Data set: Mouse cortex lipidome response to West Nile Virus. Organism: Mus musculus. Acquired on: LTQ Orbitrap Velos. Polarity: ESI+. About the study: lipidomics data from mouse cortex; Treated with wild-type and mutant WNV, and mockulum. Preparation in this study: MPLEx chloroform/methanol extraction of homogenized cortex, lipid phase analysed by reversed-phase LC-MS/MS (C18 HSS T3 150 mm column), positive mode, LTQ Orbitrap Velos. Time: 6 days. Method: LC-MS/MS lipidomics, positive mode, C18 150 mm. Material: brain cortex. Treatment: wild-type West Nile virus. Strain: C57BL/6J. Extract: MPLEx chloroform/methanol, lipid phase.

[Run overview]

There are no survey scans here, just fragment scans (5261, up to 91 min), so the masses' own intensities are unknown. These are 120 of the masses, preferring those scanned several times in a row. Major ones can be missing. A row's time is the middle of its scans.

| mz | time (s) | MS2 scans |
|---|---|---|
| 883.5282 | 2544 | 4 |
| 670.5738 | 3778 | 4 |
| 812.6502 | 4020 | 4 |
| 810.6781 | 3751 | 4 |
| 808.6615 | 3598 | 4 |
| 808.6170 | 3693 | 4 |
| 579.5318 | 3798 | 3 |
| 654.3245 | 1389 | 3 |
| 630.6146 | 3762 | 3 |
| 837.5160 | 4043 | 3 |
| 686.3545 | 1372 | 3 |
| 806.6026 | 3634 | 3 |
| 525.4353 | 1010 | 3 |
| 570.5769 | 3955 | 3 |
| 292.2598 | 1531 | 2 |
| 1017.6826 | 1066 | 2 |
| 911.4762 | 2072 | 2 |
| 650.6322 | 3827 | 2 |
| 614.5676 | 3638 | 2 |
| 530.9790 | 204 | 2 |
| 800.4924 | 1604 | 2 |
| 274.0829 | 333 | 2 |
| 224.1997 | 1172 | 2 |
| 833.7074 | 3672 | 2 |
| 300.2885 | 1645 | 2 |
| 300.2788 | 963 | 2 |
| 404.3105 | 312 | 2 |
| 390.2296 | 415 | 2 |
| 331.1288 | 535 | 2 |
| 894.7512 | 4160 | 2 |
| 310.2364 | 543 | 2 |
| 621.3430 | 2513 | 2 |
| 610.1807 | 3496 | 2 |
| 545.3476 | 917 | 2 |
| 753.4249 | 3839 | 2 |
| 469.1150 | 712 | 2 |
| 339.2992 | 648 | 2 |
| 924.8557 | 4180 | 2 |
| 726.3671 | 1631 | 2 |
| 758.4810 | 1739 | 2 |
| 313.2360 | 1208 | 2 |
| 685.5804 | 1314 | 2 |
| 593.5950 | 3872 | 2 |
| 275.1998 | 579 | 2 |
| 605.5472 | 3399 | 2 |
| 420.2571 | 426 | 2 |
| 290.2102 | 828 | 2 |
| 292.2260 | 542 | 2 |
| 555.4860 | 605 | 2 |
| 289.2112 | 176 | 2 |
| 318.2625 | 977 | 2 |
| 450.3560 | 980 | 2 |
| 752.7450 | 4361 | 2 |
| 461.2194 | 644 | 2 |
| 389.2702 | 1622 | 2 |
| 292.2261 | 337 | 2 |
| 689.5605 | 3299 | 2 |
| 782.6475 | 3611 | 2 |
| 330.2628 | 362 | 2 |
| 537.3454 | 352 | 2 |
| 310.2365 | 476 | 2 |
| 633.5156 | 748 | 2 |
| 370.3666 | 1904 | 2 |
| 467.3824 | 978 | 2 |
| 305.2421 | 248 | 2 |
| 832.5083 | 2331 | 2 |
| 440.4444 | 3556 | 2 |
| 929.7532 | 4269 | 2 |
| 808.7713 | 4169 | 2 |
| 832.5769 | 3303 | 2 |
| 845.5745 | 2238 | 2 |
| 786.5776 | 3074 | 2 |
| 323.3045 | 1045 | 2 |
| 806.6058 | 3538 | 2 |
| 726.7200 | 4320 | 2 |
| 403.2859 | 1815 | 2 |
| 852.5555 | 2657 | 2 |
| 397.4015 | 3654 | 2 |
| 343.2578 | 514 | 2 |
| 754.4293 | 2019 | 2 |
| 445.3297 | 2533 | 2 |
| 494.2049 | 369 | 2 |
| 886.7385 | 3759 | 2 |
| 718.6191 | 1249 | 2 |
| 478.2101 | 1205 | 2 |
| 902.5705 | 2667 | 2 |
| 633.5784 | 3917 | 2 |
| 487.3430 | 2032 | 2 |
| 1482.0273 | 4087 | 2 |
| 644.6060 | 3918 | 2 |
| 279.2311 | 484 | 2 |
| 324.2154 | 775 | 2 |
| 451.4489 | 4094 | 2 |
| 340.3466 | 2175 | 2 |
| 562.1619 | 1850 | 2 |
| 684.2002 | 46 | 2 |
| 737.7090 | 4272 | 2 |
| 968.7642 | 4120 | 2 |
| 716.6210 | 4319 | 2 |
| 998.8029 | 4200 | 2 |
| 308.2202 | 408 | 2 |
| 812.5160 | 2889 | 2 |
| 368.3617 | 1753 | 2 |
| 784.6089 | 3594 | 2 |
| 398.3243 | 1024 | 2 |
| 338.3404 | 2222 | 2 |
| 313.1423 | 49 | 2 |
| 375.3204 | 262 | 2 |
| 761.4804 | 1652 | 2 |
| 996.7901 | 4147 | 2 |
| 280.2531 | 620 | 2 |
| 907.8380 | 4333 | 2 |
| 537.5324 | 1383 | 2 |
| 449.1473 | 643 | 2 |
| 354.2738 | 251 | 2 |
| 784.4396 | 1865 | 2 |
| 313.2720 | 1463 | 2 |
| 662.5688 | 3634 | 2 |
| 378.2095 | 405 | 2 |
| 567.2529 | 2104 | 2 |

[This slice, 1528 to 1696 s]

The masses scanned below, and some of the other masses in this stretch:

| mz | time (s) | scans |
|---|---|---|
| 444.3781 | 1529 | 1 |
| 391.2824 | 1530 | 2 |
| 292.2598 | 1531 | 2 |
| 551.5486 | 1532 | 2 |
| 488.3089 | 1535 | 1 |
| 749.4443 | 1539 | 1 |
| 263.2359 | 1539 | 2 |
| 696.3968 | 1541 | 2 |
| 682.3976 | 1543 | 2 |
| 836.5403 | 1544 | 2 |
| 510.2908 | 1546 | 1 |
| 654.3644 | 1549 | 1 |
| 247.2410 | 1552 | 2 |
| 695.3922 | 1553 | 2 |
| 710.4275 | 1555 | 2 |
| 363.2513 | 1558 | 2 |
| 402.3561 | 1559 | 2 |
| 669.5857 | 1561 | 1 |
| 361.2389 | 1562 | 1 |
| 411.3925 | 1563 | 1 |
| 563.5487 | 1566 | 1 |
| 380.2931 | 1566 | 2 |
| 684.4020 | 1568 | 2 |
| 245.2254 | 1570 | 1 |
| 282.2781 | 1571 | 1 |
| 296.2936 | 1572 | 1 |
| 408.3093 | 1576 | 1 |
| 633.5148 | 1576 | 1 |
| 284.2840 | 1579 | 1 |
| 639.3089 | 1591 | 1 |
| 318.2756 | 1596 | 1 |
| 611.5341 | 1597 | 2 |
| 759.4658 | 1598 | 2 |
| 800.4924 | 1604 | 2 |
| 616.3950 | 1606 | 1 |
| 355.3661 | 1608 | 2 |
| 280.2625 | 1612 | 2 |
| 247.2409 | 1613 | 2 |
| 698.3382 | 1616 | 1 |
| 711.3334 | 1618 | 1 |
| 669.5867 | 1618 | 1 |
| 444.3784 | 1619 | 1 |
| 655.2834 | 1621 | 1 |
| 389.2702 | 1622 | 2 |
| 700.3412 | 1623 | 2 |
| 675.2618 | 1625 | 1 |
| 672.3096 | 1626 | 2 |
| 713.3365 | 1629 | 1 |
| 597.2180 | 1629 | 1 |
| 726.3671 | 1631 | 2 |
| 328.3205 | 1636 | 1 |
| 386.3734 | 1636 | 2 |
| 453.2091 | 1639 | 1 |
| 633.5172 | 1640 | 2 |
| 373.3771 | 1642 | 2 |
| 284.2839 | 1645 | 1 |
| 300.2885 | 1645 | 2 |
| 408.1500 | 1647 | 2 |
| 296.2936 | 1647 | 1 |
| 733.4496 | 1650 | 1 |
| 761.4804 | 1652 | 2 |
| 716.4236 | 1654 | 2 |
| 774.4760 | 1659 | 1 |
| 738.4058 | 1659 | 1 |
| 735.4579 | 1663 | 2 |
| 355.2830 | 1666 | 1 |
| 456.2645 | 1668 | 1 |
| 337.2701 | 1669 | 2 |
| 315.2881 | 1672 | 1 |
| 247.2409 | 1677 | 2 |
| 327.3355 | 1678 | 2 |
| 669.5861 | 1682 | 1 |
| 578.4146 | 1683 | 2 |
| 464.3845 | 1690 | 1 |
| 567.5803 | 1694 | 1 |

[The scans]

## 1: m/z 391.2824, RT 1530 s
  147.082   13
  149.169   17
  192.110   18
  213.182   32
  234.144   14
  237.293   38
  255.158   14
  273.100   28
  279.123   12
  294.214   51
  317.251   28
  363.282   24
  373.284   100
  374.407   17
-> Best ion formula, uncertain: C24H39O4+.

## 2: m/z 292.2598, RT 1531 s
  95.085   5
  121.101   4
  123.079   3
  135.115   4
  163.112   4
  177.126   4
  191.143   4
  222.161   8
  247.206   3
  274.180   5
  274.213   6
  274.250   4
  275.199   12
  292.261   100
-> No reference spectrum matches. No formula scored well. Precursor loses H2O to 274.250.

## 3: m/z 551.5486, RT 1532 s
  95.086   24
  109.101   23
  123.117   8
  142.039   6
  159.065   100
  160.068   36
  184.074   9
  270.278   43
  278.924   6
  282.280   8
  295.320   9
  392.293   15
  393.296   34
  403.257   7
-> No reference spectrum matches. No formula scored well. Fragments with one fitting formula: 123.117 C9H15+, 109.101 C8H13+, 95.086 C7H11+.

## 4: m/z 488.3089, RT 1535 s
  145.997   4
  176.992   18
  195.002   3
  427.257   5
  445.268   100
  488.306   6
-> Likely the lipid LPE O-18:1 (C23H48NO6P, [M+Na]+). Estimated probability 0.72.
Peaks:
  176.992: C3H7NaO5P+
  427.257: C21H41NaO5P+ loss of C2H7NO
  445.268: C21H43NaO6P+ loss of C2H5N
  488.306: C23H48NNaO6P+ (precursor)

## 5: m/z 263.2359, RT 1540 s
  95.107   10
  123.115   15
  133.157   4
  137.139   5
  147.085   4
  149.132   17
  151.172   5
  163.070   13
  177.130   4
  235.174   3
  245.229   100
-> The ion is C18H31O+.

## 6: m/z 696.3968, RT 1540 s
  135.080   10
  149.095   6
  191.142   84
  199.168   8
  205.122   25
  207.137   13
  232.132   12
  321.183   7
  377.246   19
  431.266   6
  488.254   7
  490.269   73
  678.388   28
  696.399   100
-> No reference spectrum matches. Formula candidates: C42H54N3O6+, score 0.54. Top candidate: [M+H]+ of C42H53N3O6. If C42H54N3O6+: fragment formulas: 678.388 C42H52N3O5+, 490.269 C29H36N3O4+, 488.254 C29H34N3O4+, 377.246 C26H33O2+, 232.132 C14H18NO2+, 207.137 C13H19O2+, 205.122 C13H17O2+, 199.168 C12H23O2+, 191.142 C13H19O+, 149.095 C10H13O+, 135.080 C9H11O+. Precursor loses H2O to 678.388.

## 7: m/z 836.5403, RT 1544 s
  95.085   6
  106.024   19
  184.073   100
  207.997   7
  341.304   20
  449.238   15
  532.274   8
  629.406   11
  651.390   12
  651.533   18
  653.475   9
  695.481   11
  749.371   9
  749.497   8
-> Likely the lipid PS 40:6 (C46H78NO10P, [M+H]+). Estimated probability 0.88.
Peaks:
  95.085: C7H11+
  184.073: C5H15NO4P+
  341.304: C21H41O3+
  651.390: C35H58NO8P+•
  695.481: C43H68O5P+

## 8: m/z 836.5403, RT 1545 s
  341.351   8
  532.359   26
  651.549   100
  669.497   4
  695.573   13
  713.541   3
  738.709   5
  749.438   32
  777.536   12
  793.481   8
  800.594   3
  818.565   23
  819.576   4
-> A weak lead: PS 40:6, C46H78NO10P, [M+H]+. A better scan would help confirm this. Estimated probability 0.65.
Peaks:
  532.359: C24H55NO9P+
  669.497: C42H70O4P+ loss of C4H9NO6
  749.438: C41H66O10P+ loss of C5H13N

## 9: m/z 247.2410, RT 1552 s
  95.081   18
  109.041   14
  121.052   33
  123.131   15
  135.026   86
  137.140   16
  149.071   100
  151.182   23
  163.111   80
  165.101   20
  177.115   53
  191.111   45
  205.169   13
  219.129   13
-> The ion is C18H31+. A better scan would help confirm this. Much of the strong signal is not assigned to this ion.

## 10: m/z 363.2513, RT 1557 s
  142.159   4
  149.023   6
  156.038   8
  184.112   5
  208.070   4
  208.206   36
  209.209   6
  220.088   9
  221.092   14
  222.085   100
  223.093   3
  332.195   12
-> Best ion formula, uncertain: C22H35O4+. A better scan would help confirm this.

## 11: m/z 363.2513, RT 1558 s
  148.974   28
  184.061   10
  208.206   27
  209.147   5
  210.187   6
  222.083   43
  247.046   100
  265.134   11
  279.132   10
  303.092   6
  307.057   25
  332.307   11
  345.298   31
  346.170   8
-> Best ion formula, uncertain: C22H35O4+. A better scan would help confirm this. Much of the strong signal is not assigned to this ion.

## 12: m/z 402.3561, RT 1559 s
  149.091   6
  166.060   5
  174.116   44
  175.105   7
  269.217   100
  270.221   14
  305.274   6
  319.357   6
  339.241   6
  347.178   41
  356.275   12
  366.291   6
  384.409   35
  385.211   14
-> The ion is C23H48NO4+. A better scan would help confirm this. Much of the strong signal is not assigned to this ion.

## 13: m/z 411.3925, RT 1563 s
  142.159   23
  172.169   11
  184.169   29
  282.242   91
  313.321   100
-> Ion C25H51N2O2+, likely [M+H]+ of C25H50N2O2; structure open. Estimated probability 0.72. Likely class: Fatty Acyls.
Peaks:
  142.159: C9H20N+
  172.169: C10H22NO+
  184.169: C11H22NO+
  282.242: C17H32NO2+ loss of C8H19N
  313.321: C19H41N2O+ loss of C6H10O

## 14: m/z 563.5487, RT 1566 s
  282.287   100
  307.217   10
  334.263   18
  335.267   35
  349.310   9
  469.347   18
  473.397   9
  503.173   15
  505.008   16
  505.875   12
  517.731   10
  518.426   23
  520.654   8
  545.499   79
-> Best ion formula, uncertain: C36H71N2O2+. This ion alone may not settle the call.

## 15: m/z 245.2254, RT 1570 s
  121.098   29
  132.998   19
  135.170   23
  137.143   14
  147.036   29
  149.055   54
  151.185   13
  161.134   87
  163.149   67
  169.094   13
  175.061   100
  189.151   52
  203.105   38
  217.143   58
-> Best ion formula, uncertain: C18H29+. This ion alone may not settle the call. Much of the strong signal is not assigned to this ion.

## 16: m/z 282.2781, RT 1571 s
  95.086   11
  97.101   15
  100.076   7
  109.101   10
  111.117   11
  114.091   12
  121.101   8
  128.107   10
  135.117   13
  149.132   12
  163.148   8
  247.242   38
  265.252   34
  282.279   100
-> A weak lead: FA 18:1 amide, C18H35NO, [M+H]+. Estimated probability 0.53.
Peaks:
  95.086: C7H11+ loss of C11H25NO
  97.101: C7H13+ loss of C11H23NO
  100.076: C5H10NO+ loss of C13H26
  109.101: C8H13+ loss of C10H23NO
  111.117: C8H15+ loss of C10H21NO
  114.091: C6H12NO+ loss of C12H24
  121.101: C9H13+
  128.107: C7H14NO+ loss of C11H22
  135.117: C10H15+
  149.132: C11H17+
  247.242: C18H31+ loss of H2O + NH3
  265.252: C18H33O+ loss of NH3
  282.279: C18H36NO+ (precursor)

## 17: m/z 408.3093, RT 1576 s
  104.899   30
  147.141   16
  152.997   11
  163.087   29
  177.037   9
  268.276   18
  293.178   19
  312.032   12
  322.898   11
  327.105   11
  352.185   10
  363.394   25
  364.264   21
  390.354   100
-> Best ion formula, uncertain: C24H42NO4+.

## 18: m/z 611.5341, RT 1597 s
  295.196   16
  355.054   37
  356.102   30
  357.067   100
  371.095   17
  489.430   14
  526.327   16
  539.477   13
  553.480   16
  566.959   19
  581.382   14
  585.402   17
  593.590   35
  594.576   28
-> Likely siloxane background ion. A better scan would help confirm this. Estimated probability 0.93.

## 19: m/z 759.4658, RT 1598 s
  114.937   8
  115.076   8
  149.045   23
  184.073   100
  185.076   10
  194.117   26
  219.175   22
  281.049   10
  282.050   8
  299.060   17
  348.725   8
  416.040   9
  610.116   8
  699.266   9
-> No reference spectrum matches. No formula scored well. Fragments with one fitting formula: 115.076 C6H11O2+.

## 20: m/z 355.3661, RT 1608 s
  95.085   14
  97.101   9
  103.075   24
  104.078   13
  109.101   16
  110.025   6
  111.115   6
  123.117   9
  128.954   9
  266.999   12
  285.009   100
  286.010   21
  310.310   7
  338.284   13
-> Likely siloxane background ion. Estimated probability 0.95.

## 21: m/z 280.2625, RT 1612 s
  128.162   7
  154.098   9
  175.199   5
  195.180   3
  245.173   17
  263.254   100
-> The ion is C18H34NO+. A better scan would help confirm this. Much of the strong signal is not assigned to this ion.

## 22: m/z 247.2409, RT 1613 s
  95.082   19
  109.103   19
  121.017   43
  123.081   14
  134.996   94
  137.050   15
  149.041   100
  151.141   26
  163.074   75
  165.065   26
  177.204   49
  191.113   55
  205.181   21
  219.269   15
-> The ion is C18H31+. A better scan would help confirm this. Much of the strong signal is not assigned to this ion.

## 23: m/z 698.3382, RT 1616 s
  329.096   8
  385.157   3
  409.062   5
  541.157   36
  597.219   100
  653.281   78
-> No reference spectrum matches. Formula candidates: C34H52NO14+, score 0.09. Precursor loses C2H7N to 653.281.

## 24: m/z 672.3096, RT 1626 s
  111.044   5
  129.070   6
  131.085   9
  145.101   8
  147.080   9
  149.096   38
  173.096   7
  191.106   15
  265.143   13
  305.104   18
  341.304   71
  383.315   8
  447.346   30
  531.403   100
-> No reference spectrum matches. No formula scored well. Fragments with one fitting formula: 145.101 C11H13+, 131.085 C10H11+, 129.070 C10H9+.

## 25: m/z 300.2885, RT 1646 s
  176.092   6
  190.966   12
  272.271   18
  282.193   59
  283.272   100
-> The ion is C18H38NO2+. Much of the strong signal is not assigned to this ion.

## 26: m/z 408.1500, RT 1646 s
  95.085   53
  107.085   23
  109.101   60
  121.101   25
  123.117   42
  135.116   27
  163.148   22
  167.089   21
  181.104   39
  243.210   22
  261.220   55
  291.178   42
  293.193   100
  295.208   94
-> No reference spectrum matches. No formula scored well. Fragments with one fitting formula: 163.148 C12H19+, 135.116 C10H15+, 123.117 C9H15+, 121.101 C9H13+, 109.101 C8H13+, 107.085 C8H11+, 95.085 C7H11+.

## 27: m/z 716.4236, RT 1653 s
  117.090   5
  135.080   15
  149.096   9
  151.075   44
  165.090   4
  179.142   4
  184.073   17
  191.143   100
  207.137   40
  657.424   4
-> Best ion formula, uncertain: C42H58N3O7+. Estimated probability 0.67.
Chance of each structure for C42H57N3O7 [M+H]+:
  Cc1cc(C(C)(C)C)c(O)c(C)c1Cn1c(=O)n(Cc2c(C)cc(C(C)(C)C)c(O)c2C)c(=O)n(Cc2c(C)c(O)c(C(C)(C)C)c(O)c2C)c1=O (in silico): 16%
  not listed: 84%
Peaks:
  117.090: C6H13O2+
  135.080: C9H11O+
  149.096: C10H13O+
  151.075: C9H11O2+
  179.142: C12H19O+
  191.143: C13H19O+
  207.137: C13H19O2+

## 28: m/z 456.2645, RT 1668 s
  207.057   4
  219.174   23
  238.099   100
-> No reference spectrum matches. Formula candidates: C27H39NO3P+, score 0.22.

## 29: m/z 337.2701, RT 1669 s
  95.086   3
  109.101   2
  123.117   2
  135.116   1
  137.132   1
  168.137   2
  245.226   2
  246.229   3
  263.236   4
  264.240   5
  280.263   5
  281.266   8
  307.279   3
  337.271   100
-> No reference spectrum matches. No formula scored well. Fragments with one fitting formula: 137.132 C10H17+, 135.116 C10H15+, 123.117 C9H15+, 109.101 C8H13+, 95.086 C7H11+.

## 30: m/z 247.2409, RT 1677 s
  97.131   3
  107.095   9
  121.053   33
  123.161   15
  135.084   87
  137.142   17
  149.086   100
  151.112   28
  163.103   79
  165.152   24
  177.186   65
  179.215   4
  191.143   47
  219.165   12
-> The ion is C18H31+. A better scan would help confirm this. Much of the strong signal is not assigned to this ion.

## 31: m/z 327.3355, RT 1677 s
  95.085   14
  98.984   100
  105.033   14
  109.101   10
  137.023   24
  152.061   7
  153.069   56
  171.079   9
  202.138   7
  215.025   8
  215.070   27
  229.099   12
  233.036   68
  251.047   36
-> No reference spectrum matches. No formula scored well. Fragments with one fitting formula: 109.101 C8H13+, 95.085 C7H11+.

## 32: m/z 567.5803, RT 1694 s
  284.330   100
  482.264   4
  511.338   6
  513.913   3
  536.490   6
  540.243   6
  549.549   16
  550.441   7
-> Best ion formula, uncertain: C36H75N2O2+. Estimated probability 0.55.
Peaks:
  284.330: C19H42N+

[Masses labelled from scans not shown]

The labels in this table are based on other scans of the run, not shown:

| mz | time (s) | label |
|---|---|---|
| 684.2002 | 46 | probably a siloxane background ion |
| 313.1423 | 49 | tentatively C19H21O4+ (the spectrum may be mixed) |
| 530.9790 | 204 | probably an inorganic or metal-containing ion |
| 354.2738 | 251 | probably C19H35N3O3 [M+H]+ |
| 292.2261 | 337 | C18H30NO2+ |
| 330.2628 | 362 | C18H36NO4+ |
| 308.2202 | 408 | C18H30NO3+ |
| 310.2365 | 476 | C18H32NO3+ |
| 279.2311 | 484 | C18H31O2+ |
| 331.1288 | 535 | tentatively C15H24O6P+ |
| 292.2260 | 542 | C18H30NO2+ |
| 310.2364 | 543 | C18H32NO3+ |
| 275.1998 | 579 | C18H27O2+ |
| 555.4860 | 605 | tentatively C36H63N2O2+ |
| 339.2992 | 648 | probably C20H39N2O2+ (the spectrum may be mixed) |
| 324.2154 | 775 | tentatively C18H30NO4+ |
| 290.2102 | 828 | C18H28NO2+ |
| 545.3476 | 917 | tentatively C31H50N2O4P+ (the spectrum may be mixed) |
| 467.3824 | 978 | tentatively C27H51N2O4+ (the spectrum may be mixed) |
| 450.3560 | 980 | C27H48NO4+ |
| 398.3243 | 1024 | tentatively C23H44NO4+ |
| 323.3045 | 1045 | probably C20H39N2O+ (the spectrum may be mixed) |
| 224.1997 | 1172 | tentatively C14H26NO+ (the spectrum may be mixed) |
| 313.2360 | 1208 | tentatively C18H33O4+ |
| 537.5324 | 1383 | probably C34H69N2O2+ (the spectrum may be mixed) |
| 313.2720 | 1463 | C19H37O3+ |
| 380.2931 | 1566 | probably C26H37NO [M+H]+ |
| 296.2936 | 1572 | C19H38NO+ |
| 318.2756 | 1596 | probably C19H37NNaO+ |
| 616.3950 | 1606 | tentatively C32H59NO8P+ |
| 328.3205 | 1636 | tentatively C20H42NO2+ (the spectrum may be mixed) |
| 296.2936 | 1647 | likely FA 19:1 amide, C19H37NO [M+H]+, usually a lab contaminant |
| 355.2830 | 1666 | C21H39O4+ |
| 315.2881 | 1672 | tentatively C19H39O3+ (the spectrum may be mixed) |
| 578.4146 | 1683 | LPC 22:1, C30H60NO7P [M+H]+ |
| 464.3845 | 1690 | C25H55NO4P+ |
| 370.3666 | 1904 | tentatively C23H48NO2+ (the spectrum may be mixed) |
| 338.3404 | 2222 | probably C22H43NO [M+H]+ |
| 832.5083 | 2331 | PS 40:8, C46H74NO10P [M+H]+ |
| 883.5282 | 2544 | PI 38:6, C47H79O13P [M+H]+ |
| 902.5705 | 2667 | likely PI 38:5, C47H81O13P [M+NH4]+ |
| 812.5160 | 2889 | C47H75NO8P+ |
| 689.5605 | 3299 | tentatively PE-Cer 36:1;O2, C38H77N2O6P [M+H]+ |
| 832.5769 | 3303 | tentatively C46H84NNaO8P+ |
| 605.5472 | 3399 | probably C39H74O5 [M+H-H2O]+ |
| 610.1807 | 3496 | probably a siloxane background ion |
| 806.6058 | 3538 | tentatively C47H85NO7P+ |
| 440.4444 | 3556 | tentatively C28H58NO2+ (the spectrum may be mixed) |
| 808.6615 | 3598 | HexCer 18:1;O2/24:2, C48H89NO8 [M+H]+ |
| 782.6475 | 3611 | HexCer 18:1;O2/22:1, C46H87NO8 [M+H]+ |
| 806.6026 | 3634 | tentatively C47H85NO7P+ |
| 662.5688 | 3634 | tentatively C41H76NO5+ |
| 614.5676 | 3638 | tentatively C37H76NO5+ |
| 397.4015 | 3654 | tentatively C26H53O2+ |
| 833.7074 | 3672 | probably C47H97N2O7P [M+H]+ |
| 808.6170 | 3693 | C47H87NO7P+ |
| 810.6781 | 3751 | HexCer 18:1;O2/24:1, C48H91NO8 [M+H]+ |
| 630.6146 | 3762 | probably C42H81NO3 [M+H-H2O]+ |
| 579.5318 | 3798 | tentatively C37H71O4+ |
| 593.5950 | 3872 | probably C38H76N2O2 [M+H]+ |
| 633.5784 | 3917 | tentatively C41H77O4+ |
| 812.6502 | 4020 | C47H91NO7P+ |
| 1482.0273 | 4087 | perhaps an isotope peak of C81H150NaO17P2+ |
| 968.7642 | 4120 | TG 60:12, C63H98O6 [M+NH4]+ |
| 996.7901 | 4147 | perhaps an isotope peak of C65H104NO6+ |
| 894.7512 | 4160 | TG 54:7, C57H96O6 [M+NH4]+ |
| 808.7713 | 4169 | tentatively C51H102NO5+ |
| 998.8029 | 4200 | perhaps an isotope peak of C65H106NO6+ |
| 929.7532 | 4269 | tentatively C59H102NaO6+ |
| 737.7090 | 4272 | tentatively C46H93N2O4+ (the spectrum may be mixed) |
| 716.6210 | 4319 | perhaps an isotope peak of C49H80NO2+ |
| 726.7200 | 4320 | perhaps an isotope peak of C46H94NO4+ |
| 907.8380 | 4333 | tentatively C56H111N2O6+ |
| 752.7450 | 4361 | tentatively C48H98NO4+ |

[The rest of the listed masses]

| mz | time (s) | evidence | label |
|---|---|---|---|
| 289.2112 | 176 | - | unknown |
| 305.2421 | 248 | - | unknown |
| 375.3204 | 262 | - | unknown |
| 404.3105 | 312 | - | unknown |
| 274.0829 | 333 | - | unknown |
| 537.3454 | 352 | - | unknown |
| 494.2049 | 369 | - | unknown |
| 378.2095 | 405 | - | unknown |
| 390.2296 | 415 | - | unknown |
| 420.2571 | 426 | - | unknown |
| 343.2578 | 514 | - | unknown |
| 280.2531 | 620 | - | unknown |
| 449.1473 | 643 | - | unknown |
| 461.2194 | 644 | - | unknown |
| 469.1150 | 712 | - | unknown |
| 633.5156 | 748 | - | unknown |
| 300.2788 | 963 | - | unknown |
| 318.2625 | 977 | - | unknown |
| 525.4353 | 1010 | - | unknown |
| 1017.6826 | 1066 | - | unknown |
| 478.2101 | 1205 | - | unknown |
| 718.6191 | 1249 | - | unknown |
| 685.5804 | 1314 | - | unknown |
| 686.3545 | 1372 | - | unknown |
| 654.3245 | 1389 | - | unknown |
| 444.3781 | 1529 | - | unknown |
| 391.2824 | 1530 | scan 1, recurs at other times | tentatively C24H39O4+ (perhaps background, or a peak's tail) |
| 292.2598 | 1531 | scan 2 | unknown |
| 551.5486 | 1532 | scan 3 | unknown |
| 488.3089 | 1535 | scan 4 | likely LPE O-18:1, C23H48NO6P [M+Na]+ |
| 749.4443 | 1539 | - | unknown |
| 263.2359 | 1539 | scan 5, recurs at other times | probably C18H31O+ (perhaps background, or a peak's tail) |
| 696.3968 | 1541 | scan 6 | unknown |
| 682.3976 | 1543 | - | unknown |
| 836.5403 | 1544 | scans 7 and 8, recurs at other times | likely PS 40:6, C46H78NO10P [M+H]+ (perhaps background, or a peak's tail) |
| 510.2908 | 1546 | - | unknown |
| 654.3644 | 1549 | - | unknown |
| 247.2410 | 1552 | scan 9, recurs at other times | probably C18H31+ (the spectrum may be mixed) (perhaps background, or a peak's tail) |
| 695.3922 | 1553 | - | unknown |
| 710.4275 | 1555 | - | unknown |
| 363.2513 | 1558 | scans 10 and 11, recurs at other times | tentatively C22H35O4+ (perhaps background, or a peak's tail) |
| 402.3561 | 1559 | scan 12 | probably C23H48NO4+ (the spectrum may be mixed) |
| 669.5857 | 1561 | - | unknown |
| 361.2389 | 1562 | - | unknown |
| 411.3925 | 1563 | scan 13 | probably C25H50N2O2 [M+H]+ |
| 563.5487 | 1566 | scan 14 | tentatively C36H71N2O2+ |
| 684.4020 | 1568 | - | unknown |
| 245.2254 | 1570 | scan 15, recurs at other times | tentatively C18H29+ (the spectrum may be mixed) (perhaps background, or a peak's tail) |
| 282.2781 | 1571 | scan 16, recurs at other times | tentatively FA 18:1 amide, C18H35NO [M+H]+, usually a lab contaminant (perhaps background, or a peak's tail) |
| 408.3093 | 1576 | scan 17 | tentatively C24H42NO4+ |
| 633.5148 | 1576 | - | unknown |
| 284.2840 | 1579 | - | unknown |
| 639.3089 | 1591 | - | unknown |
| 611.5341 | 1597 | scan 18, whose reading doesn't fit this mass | unknown |
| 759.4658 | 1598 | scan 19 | unknown |
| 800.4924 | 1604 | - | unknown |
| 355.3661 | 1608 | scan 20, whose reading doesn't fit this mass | unknown |
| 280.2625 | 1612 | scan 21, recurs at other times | probably C18H34NO+ (the spectrum may be mixed) (perhaps background, or a peak's tail) |
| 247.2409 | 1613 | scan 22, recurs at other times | probably C18H31+ (the spectrum may be mixed) (perhaps background, or a peak's tail) |
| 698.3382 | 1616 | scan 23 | unknown |
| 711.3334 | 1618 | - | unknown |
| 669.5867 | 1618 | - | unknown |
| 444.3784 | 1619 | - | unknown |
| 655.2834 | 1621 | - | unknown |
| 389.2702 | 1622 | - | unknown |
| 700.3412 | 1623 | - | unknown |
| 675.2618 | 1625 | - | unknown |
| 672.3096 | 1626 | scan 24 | unknown |
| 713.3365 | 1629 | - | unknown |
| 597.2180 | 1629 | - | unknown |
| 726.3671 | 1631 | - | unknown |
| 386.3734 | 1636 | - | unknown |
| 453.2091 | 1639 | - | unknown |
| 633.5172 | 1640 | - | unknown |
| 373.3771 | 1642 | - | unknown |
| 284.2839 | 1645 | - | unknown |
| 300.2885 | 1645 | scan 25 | probably C18H38NO2+ (the spectrum may be mixed) |
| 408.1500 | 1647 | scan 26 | unknown |
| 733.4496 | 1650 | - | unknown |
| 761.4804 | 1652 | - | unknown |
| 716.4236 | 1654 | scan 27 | tentatively C42H58N3O7+ |
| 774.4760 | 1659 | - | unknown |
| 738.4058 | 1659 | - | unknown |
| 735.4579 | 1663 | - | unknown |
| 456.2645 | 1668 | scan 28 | unknown |
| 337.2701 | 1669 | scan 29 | unknown |
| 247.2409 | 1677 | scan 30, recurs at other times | probably C18H31+ (the spectrum may be mixed) (perhaps background, or a peak's tail) |
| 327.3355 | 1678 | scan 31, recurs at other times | unknown (perhaps background, or a peak's tail) |
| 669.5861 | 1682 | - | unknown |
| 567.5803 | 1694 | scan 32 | tentatively C36H75N2O2+ |
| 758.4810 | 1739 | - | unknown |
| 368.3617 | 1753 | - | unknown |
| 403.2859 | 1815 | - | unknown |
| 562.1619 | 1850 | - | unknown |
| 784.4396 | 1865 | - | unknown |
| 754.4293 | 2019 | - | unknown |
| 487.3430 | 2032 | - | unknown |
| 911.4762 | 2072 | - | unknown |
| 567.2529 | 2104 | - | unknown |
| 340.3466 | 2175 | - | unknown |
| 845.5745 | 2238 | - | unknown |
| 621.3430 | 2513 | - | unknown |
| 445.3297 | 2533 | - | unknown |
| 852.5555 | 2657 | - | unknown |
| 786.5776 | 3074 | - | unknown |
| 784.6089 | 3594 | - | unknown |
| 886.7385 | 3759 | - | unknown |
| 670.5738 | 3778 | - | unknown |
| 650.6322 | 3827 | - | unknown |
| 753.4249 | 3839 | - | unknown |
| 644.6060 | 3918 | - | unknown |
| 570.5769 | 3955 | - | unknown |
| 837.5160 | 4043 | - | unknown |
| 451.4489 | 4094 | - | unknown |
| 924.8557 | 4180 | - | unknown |